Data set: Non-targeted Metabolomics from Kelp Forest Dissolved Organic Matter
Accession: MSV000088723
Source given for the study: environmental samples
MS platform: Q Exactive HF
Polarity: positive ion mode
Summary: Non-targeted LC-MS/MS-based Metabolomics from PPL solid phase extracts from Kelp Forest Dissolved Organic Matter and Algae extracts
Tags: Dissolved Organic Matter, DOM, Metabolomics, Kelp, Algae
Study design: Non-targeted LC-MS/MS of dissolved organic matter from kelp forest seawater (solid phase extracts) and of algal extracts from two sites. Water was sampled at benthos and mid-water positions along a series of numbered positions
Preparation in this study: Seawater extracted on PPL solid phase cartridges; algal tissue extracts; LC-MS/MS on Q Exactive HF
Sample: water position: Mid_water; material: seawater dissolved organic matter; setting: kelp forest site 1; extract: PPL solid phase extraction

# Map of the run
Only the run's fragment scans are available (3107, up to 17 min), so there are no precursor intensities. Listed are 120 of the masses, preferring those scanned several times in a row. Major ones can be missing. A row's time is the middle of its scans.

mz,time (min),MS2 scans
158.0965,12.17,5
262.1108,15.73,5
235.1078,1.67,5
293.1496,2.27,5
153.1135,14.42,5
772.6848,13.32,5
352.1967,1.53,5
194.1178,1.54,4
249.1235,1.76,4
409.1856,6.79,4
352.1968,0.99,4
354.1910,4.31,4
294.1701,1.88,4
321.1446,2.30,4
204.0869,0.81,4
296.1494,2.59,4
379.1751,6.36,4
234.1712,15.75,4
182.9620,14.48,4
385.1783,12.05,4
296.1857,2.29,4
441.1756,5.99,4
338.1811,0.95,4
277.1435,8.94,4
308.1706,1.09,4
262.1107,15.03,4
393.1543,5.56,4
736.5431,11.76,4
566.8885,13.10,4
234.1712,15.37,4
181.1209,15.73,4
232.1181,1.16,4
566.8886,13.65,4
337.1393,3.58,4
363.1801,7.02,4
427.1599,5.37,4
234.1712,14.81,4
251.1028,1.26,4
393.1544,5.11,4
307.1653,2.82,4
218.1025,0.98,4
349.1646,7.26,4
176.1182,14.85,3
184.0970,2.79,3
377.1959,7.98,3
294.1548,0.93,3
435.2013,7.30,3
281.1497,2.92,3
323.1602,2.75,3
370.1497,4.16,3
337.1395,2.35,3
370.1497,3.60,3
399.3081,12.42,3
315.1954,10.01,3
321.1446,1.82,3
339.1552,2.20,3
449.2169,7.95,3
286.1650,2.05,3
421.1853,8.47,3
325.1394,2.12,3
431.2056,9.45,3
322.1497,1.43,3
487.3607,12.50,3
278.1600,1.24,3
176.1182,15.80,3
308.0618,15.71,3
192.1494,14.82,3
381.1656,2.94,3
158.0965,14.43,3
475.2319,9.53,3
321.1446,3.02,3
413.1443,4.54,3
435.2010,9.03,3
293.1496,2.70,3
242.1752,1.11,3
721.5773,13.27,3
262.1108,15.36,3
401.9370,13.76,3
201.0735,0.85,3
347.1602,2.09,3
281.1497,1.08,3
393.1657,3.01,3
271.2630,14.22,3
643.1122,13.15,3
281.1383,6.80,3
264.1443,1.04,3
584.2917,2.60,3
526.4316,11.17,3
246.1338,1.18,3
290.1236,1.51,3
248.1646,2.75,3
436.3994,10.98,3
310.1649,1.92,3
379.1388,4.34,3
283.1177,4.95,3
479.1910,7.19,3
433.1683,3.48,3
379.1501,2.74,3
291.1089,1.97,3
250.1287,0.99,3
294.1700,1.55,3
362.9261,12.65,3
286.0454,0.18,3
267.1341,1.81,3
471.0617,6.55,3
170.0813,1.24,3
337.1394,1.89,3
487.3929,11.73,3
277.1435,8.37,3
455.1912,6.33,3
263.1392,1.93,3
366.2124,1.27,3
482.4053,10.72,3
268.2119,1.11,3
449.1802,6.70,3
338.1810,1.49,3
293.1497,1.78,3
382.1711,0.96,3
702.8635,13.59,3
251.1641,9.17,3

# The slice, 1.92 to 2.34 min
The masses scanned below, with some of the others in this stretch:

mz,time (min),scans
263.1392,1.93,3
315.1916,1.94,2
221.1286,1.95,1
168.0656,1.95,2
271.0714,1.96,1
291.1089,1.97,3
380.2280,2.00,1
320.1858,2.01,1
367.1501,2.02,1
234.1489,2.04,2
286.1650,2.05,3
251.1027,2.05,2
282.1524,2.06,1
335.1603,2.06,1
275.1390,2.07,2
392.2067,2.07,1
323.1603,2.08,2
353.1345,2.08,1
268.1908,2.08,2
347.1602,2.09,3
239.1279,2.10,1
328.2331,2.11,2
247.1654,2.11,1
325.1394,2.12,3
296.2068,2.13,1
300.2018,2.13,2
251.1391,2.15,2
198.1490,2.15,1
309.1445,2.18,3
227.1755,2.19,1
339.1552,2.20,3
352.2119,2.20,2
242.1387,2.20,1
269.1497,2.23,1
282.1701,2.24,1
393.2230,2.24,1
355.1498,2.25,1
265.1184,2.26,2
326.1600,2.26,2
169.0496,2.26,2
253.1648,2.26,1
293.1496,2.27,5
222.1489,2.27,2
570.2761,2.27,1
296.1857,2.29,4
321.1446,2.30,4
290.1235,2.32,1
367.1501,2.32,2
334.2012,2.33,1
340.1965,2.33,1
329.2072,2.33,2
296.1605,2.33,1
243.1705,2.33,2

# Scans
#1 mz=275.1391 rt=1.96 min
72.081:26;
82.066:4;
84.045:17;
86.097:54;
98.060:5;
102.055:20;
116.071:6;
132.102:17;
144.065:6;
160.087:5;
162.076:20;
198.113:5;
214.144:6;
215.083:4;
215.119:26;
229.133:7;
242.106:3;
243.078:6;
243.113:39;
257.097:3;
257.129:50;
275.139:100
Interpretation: Composition C15H19N2O3+; not identified further.
Peak assignments:
  72.081 = C4H10N+
  82.066 = C5H8N+ loss of C10H11NO3
  84.045 = C4H6NO+ loss of C11H13NO2
  86.097 = C5H12N+ loss of C10H7NO3
  98.060 = C5H8NO+ loss of C10H11NO2
  102.055 = C4H8NO2+ loss of C11H11NO
  116.071 = C5H10NO2+ loss of C10H9NO
  132.102 = C6H14NO2+ loss of C9H5NO
  144.065 = C6H10NO3+ loss of C9H9N
  198.113 = C10H16NO3+ loss of C5H3N
  215.119 = C13H15N2O+ loss of C2H4O2
  243.113 = C14H15N2O2+ loss of CH4O
  257.129 = C15H17N2O2+ loss of H2O
  275.139 = C15H19N2O3+ (precursor)

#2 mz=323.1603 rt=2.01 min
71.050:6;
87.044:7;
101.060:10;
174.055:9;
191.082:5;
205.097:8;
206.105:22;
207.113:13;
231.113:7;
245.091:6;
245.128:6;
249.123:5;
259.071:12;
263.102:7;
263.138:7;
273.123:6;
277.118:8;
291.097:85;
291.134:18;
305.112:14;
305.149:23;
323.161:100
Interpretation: Tentative composition C16H23N2O5+.

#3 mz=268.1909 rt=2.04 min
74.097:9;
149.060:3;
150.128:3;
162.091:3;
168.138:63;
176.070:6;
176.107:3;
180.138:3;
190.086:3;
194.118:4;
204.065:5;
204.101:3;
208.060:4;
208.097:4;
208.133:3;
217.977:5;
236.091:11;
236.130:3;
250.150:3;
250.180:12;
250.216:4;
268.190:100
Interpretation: Composition C15H26NO3+; not identified further.
Peak assignments:
  74.097 = C4H12N+ loss of C11H14O3
  150.128 = C10H16N+ loss of C5H10O3
  168.138 = C10H18NO+ loss of C5H8O2
  180.138 = C11H18NO+ loss of C4H8O2
  194.118 = C11H16NO2+ loss of C4H10O
  208.133 = C12H18NO2+ loss of C3H8O
  250.180 = C15H24NO2+ loss of H2O
  268.190 = C15H26NO3+ (precursor)

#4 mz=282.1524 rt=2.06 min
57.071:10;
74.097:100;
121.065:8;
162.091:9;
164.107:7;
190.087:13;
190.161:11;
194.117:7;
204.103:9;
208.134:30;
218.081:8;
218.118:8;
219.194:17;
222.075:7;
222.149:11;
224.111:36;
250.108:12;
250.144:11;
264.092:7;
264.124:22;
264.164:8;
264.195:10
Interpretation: Likely formula C15H23NO2S ([M+H]+, ion C15H24NO2S+). This scan alone may not settle the call.
Peak assignments:
  57.071 = C4H9+
  74.097 = C4H12N+
  121.065 = C8H9O+ loss of C7H15NOS
  162.091 = C10H12NO+ loss of C5H12OS
  164.107 = C10H14NO+ loss of C5H10OS
  190.087 = C11H12NO2+
  194.117 = C11H16NO2+ loss of C4H8S
  204.103 = C12H14NO2+
  208.134 = C12H18NO2+ loss of C3H6S
  218.118 = C13H16NO2+
  222.149 = C13H20NO2+ loss of C2H4S
  224.111 = C12H18NOS+ loss of C3H6O

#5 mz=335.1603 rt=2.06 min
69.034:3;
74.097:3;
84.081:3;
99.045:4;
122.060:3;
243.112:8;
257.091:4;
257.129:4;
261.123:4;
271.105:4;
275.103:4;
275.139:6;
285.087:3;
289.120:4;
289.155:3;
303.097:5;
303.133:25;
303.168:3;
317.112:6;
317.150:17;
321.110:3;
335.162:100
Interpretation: Likely formula C17H22N2O5 ([M+H]+, ion C17H23N2O5+).
Peak assignments:
  69.034 = C4H5O+
  74.097 = C4H12N+
  84.081 = C5H10N+
  99.045 = C5H7O2+
  122.060 = C7H8NO+
  243.112 = C14H15N2O2+ loss of C3H8O3
  257.129 = C15H17N2O2+ loss of C2H6O3
  261.123 = C14H17N2O3+ loss of C3H6O2
  275.103 = C14H15N2O4+ loss of C3H8O
  275.139 = C15H19N2O3+ loss of C2H4O2
  289.120 = C15H17N2O4+ loss of C2H6O
  289.155 = C16H21N2O3+ loss of CH2O2
  317.150 = C17H21N2O4+ loss of H2O
  335.162 = C17H23N2O5+ (precursor)

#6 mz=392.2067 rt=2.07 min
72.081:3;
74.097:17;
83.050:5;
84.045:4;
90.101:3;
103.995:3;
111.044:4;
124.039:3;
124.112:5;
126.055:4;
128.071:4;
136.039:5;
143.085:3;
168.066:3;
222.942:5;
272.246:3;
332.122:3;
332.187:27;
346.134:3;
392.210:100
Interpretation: Precursor loses C2H4O2 to 332.187. Low-mass fragments fit 168.066 C8H10NO3+, 128.071 C6H10NO2+, 124.112 C8H14N+, 111.044 C6H7O2+, 84.045 C4H6NO+, 83.050 C5H7O+, 72.081 C4H10N+. Possible markers: 84.045 (glutamate or glutamine fragment). No formula scored well. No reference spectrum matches.

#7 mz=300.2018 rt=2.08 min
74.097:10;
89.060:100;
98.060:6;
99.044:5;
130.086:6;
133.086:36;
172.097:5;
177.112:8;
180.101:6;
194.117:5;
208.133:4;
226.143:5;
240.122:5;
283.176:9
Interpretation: Tentatively Hexaethylene glycol, OCCOCCOCCOCCOCCOCCO (C12H26O7, [M+NH4]+).
Peak assignments:
  89.060 = C4H9O2+
  99.044 = C5H7O2+
  133.086 = C6H13O3+
  283.176 = C12H27O7+ loss of NH3
Chance of each structure for C12H26O7 [M+NH4]+:
  Hexaethylene glycol, OCCOCCOCCOCCOCCOCCO, p=0.56
  none of these, p=0.44

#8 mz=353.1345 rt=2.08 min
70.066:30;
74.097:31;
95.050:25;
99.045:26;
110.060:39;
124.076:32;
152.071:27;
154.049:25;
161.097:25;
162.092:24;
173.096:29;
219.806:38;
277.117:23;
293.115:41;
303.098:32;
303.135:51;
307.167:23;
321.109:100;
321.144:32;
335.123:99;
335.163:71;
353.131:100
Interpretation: Tentative composition C16H21N2O7+.
Peak assignments:
  70.066 = C4H8N+
  74.097 = C4H12N+
  95.050 = C6H7O+
  99.045 = C5H7O2+
  110.060 = C6H8NO+
  124.076 = C7H10NO+
  152.071 = C8H10NO2+
  154.049 = C7H8NO3+ loss of C9H13NO4
  161.097 = C11H13O+ loss of C5H8N2O6
  162.092 = C10H12NO+ loss of C6H9NO6
  173.096 = C12H13O+ loss of C4H8N2O6
  293.115 = C14H17N2O5+ loss of C2H4O2
  303.098 = C15H15N2O5+
  321.109 = C15H17N2O6+ loss of CH4O
  353.131 = C16H21N2O7+ (precursor)

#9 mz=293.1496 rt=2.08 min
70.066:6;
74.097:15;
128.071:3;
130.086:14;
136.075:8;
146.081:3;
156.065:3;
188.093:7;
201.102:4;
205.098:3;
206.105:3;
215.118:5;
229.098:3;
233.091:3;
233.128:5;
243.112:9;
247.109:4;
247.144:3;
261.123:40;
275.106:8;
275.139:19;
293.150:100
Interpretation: Composition C15H21N2O4+; not identified further.
Peak assignments:
  70.066 = C4H8N+
  74.097 = C4H12N+
  128.071 = C6H10NO2+ loss of C9H11NO2
  130.086 = C6H12NO2+ loss of C9H9NO2
  136.075 = C8H10NO+ loss of C7H11NO3
  146.081 = C6H12NO3+ loss of C9H9NO
  156.065 = C7H10NO3+ loss of C8H11NO
  188.093 = C8H14NO4+ loss of C7H7N
  201.102 = C12H13N2O+ loss of C3H8O3
  205.098 = C11H13N2O2+ loss of C4H8O2
  215.118 = C13H15N2O+ loss of C2H6O3
  229.098 = C13H13N2O2+
  247.109 = C13H15N2O3+ loss of C2H6O
  247.144 = C14H19N2O2+ loss of CH2O2
  261.123 = C14H17N2O3+ loss of CH4O
  275.139 = C15H19N2O3+ loss of H2O
  293.150 = C15H21N2O4+ (precursor)

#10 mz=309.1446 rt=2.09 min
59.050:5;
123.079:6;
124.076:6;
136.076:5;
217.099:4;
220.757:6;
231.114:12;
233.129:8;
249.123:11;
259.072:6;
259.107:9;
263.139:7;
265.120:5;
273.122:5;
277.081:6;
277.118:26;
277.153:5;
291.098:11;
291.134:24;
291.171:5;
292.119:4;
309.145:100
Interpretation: Composition C15H21N2O5+; not identified further.
Peak assignments:
  59.050 = C3H7O+
  124.076 = C7H10NO+ loss of C8H11NO4
  136.076 = C8H10NO+ loss of C7H11NO4
  231.114 = C13H15N2O2+ loss of C2H6O3
  233.129 = C13H17N2O2+ loss of C2H4O3
  263.139 = C14H19N2O3+ loss of CH2O2
  265.120 = C13H17N2O4+ loss of C2H4O
  277.118 = C14H17N2O4+ loss of CH4O
  291.134 = C15H19N2O4+ loss of H2O
  292.119 = C15H18NO5+ loss of NH3
  309.145 = C15H21N2O5+ (precursor)

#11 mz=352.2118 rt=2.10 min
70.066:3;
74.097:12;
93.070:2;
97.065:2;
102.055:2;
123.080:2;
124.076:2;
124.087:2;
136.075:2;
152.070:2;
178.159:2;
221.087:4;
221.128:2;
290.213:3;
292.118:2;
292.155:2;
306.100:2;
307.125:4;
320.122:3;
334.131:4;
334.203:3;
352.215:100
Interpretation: Low-mass fragments fit 124.087 C6H10N3+, 124.076 C7H10NO+, 102.055 C4H8NO2+, 97.065 C6H9O+, 93.070 C7H9+, 74.097 C4H12N+. No formula scored well. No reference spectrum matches.

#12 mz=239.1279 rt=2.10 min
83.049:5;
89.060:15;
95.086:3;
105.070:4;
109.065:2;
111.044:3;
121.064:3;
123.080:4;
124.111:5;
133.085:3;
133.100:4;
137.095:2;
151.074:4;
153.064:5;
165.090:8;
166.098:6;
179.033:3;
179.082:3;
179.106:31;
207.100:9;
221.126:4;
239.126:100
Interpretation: Precursor loses C2H4O2 to 179.106. Low-mass fragments fit 111.044 C6H7O2+, 109.065 C7H9O+, 105.070 C8H9+, 95.086 C7H11+, 89.060 C4H9O2+, 83.049 C5H7O+. Possible markers: 89.060 (polyethylene glycol unit). No formula scored well. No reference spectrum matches.

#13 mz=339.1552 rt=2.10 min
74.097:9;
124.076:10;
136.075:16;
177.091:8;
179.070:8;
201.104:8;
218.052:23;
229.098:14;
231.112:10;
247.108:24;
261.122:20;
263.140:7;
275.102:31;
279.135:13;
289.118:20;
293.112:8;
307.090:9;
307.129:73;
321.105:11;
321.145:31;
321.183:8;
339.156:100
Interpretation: Composition C16H23N2O6+; not identified further.
Peak assignments:
  74.097 = C4H12N+
  124.076 = C7H10NO+
  136.075 = C8H10NO+
  177.091 = C11H13O2+ loss of C5H10N2O4
  179.070 = C10H11O3+ loss of C6H12N2O3
  229.098 = C13H13N2O2+
  247.108 = C13H15N2O3+ loss of C3H8O3
  263.140 = C14H19N2O3+ loss of C2H4O3
  279.135 = C14H19N2O4+ loss of C2H4O2
  289.118 = C15H17N2O4+
  307.129 = C15H19N2O5+ loss of CH4O
  321.145 = C16H21N2O5+ loss of H2O
  339.156 = C16H23N2O6+ (precursor)

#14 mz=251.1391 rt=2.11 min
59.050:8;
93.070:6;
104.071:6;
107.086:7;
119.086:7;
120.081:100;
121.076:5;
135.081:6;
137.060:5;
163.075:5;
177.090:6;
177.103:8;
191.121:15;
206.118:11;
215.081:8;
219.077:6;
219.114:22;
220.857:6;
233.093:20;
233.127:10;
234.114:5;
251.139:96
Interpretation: Likely formula C13H18N2O3 ([M+H]+, ion C13H19N2O3+).
Peak assignments:
  59.050 = C3H7O+ loss of C10H12N2O2
  93.070 = C7H9+ loss of C6H10N2O3
  104.071 = C4H10NO2+ loss of C9H9NO
  107.086 = C8H11+ loss of C5H8N2O3
  119.086 = C9H11+ loss of C4H8N2O3
  120.081 = C8H10N+ loss of C5H9NO3
  121.076 = C7H9N2+ loss of C6H10O3
  135.081 = C9H11O+ loss of C4H8N2O2
  137.060 = C8H9O2+ loss of C5H10N2O
  163.075 = C10H11O2+ loss of C3H8N2O
  177.103 = C10H13N2O+ loss of C3H6O2
  206.118 = C12H16NO2+ loss of CH3NO
  219.114 = C12H15N2O2+ loss of CH4O
  234.114 = C13H16NO3+ loss of NH3
  251.139 = C13H19N2O3+ (precursor)
Chance of each structure for C13H18N2O3 [M+H]+:
  COC(=O)C(C)NC(=O)C(N)Cc1ccccc1, p=0.13
  none of these, p=0.87

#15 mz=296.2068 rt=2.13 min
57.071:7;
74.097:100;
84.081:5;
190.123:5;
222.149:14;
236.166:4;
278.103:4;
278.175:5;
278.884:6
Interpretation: Low-mass fragments fit 84.081 C5H10N+, 74.097 C4H12N+. Formula candidates: C13H30NO6+, score 0.49. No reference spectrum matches.

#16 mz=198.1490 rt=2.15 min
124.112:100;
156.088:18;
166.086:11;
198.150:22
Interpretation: Composition C11H20NO2+; not identified further.
Peak assignments:
  124.112 = C8H14N+ loss of C3H6O2
  198.150 = C11H20NO2+ (precursor)

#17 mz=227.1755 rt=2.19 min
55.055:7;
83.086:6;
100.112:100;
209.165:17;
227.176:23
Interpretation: Composition C12H23N2O2+; not identified further.
Peak assignments:
  55.055 = C4H7+ loss of C8H16N2O2
  83.086 = C6H11+ loss of C6H12N2O2
  100.112 = C6H14N+ loss of C6H9NO2
  209.165 = C12H21N2O+ loss of H2O
  227.176 = C12H23N2O2+ (precursor)

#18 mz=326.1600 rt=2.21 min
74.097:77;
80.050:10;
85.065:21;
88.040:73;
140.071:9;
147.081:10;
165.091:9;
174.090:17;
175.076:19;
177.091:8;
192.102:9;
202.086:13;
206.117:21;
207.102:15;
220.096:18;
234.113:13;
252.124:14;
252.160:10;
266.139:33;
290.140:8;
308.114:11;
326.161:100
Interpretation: Likely formula C16H23NO6 ([M+H]+, ion C16H24NO6+).
Peak assignments:
  74.097 = C4H12N+
  80.050 = C5H6N+
  85.065 = C5H9O+
  88.040 = C3H6NO2+
  140.071 = C7H10NO2+ loss of C9H14O4
  147.081 = C10H11O+ loss of C6H13NO5
  165.091 = C10H13O2+ loss of C6H11NO4
  175.076 = C11H11O2+ loss of C5H13NO4
  177.091 = C11H13O2+ loss of C5H11NO4
  192.102 = C11H14NO2+ loss of C5H10O4
  206.117 = C12H16NO2+ loss of C4H8O4
  207.102 = C12H15O3+ loss of C4H9NO3
  234.113 = C13H16NO3+ loss of C3H8O3
  252.124 = C13H18NO4+ loss of C3H6O2
  252.160 = C14H22NO3+ loss of C2H2O3
  266.139 = C14H20NO4+ loss of C2H4O2
  326.161 = C16H24NO6+ (precursor)

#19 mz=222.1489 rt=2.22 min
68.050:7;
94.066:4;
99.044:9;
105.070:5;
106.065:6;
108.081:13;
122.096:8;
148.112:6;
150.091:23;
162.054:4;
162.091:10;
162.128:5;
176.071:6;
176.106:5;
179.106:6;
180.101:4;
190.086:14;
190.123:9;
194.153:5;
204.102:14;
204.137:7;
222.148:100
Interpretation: Composition C13H20NO2+; not identified further.
Peak assignments:
  68.050 = C4H6N+ loss of C9H14O2
  94.066 = C6H8N+ loss of C7H12O2
  99.044 = C5H7O2+ loss of C8H13N
  105.070 = C8H9+ loss of C5H11NO2
  106.065 = C7H8N+ loss of C6H12O2
  108.081 = C7H10N+ loss of C6H10O2
  122.096 = C8H12N+ loss of C5H8O2
  148.112 = C10H14N+ loss of C3H6O2
  150.091 = C9H12NO+ loss of C4H8O
  162.091 = C10H12NO+ loss of C3H8O
  162.128 = C11H16N+ loss of C2H4O2
  176.106 = C11H14NO+ loss of C2H6O
  179.106 = C11H15O2+ loss of C2H5N
  190.123 = C12H16NO+ loss of CH4O
  194.153 = C12H20NO+ loss of CO
  222.148 = C13H20NO2+ (precursor)

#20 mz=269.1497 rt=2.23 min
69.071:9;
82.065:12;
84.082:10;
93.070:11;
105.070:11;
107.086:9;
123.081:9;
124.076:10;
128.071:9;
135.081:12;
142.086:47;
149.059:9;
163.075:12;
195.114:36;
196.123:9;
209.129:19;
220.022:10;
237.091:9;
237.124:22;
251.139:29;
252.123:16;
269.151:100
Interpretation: Composition C13H21N2O4+; not identified further.
Peak assignments:
  69.071 = C5H9+
  82.065 = C5H8N+ loss of C8H13NO4
  84.082 = C5H10N+ loss of C8H11NO4
  93.070 = C7H9+ loss of C6H12N2O4
  105.070 = C8H9+ loss of C5H12N2O4
  107.086 = C8H11+ loss of C5H10N2O4
  123.081 = C8H11O+ loss of C5H10N2O3
  124.076 = C7H10NO+ loss of C6H11NO3
  128.071 = C6H10NO2+ loss of C7H11NO2
  135.081 = C9H11O+ loss of C4H10N2O3
  142.086 = C7H12NO2+ loss of C6H9NO2
  149.059 = C9H9O2+ loss of C4H12N2O2
  163.075 = C10H11O2+ loss of C3H10N2O2
  195.114 = C10H15N2O2+ loss of C3H6O2
  209.129 = C11H17N2O2+ loss of C2H4O2
  237.124 = C12H17N2O3+ loss of CH4O
  251.139 = C13H19N2O3+ loss of H2O
  252.123 = C13H18NO4+ loss of NH3
  269.151 = C13H21N2O4+ (precursor)
Chance of each structure for C13H17NO4 [M+NH4]+:
  Alibendol, C=CCc1cc(OC)c(O)c(C(=O)NCCO)c1, p=0.16
  none of these, p=0.84

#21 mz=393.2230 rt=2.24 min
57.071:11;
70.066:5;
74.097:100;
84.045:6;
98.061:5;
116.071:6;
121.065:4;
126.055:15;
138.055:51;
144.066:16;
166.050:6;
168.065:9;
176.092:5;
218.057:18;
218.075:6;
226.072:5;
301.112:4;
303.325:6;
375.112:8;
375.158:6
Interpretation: Tentative composition C17H33N2O8+.
Peak assignments:
  57.071 = C4H9+
  70.066 = C4H8N+
  74.097 = C4H12N+
  84.045 = C4H6NO+
  98.061 = C5H8NO+
  116.071 = C5H10NO2+
  121.065 = C8H9O+
  126.055 = C6H8NO2+
  138.055 = C7H8NO2+
  144.066 = C6H10NO3+
  166.050 = C8H8NO3+
  168.065 = C8H10NO3+
  176.092 = C7H14NO4+

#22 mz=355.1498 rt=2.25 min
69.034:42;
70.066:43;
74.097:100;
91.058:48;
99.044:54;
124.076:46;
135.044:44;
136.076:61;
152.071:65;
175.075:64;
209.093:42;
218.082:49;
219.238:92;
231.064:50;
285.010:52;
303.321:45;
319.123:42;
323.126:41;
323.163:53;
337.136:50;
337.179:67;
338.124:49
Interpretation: Tentative composition C16H23N2O7+.
Peak assignments:
  69.034 = C4H5O+
  70.066 = C4H8N+
  74.097 = C4H12N+
  99.044 = C5H7O2+
  124.076 = C7H10NO+
  135.044 = C8H7O2+
  136.076 = C8H10NO+
  152.071 = C8H10NO2+
  175.075 = C11H11O2+ loss of C5H12N2O5
  218.082 = C12H12NO3+ loss of C4H11NO4
  338.124 = C16H20NO7+ loss of NH3

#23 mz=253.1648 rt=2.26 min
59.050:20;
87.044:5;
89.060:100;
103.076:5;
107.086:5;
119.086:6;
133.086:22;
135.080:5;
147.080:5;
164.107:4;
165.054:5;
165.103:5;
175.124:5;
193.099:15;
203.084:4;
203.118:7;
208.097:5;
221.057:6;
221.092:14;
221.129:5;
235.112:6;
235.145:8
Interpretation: Likely formula C11H24O6 ([M+H]+, ion C11H25O6+).
Peak assignments:
  59.050 = C3H7O+ loss of C8H18O5
  87.044 = C4H7O2+
  89.060 = C4H9O2+ loss of C7H16O4
  103.076 = C5H11O2+ loss of C6H14O4
  107.086 = C8H11+
  119.086 = C9H11+
  133.086 = C6H13O3+ loss of C5H12O3
  135.080 = C9H11O+
Chance of each structure for C11H24O6 [M+H]+:
  2,5,8,11,14-Pentaoxahexadecan-16-ol, COCCOCCOCCOCCOCCO, p=0.13
  COCCOCCOCOCCOCCOC, p=0.05
  none of these, p=0.82

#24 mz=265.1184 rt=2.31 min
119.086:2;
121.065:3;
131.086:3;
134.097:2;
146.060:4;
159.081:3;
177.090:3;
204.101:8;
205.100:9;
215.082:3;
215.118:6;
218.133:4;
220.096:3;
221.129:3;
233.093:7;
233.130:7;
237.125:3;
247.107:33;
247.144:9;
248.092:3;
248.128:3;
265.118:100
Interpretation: Composition C13H17N2O4+; not identified further.
Peak assignments:
  119.086 = C9H11+ loss of C4H6N2O4
  121.065 = C8H9O+ loss of C5H8N2O3
  131.086 = C10H11+ loss of C3H6N2O4
  134.097 = C9H12N+ loss of C4H5NO4
  146.060 = C9H8NO+ loss of C4H9NO3
  159.081 = C11H11O+ loss of C2H6N2O3
  204.101 = C12H14NO2+ loss of CH3NO2
  215.082 = C12H11N2O2+
  220.096 = C12H14NO3+ loss of CH3NO
  221.129 = C12H17N2O2+ loss of CO2
  233.093 = C12H13N2O3+ loss of CH4O
  247.107 = C13H15N2O3+ loss of H2O
  248.092 = C13H14NO4+ loss of NH3
  265.118 = C13H17N2O4+ (precursor)

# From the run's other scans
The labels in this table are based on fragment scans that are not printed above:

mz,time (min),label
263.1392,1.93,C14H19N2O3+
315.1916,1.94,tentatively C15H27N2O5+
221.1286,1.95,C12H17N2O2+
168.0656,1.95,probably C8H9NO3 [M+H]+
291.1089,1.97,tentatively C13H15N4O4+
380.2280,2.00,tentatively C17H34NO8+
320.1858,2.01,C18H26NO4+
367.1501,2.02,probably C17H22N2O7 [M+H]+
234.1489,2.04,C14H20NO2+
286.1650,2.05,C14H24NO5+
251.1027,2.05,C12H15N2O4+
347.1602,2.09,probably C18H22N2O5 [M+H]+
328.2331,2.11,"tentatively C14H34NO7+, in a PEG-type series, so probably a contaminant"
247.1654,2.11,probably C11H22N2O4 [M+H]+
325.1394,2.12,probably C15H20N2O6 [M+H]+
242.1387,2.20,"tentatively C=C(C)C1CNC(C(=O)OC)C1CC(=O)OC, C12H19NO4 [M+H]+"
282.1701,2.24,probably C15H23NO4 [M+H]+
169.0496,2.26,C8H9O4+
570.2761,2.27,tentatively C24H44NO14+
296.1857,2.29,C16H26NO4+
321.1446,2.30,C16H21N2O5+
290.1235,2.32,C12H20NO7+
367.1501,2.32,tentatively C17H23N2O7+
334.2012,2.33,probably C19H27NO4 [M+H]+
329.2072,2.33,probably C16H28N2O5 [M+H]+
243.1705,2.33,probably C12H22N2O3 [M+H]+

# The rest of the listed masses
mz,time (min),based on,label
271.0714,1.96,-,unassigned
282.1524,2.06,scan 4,probably C15H23NO2S [M+H]+
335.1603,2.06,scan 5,probably C17H22N2O5 [M+H]+
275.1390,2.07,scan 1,C15H19N2O3+
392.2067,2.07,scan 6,unassigned
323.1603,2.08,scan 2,tentatively C16H23N2O5+
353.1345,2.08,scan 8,tentatively C16H21N2O7+
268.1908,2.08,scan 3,C15H26NO3+
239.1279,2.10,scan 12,unassigned
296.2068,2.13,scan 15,unassigned
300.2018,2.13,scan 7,"tentatively Hexaethylene glycol, C12H26O7 [M+NH4]+, usually a lab contaminant"
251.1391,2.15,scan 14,probably C13H18N2O3 [M+H]+
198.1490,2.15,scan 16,C11H20NO2+
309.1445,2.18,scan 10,C15H21N2O5+
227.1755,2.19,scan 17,C12H23N2O2+
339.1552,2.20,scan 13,C16H23N2O6+
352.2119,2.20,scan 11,unassigned
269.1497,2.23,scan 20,C13H21N2O4+
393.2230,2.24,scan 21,tentatively C17H33N2O8+
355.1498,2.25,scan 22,tentatively C16H23N2O7+
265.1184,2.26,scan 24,C13H17N2O4+
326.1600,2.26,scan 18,probably C16H23NO6 [M+H]+
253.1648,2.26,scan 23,probably C11H24O6 [M+H]+
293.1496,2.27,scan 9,C15H21N2O4+
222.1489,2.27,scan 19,C13H20NO2+
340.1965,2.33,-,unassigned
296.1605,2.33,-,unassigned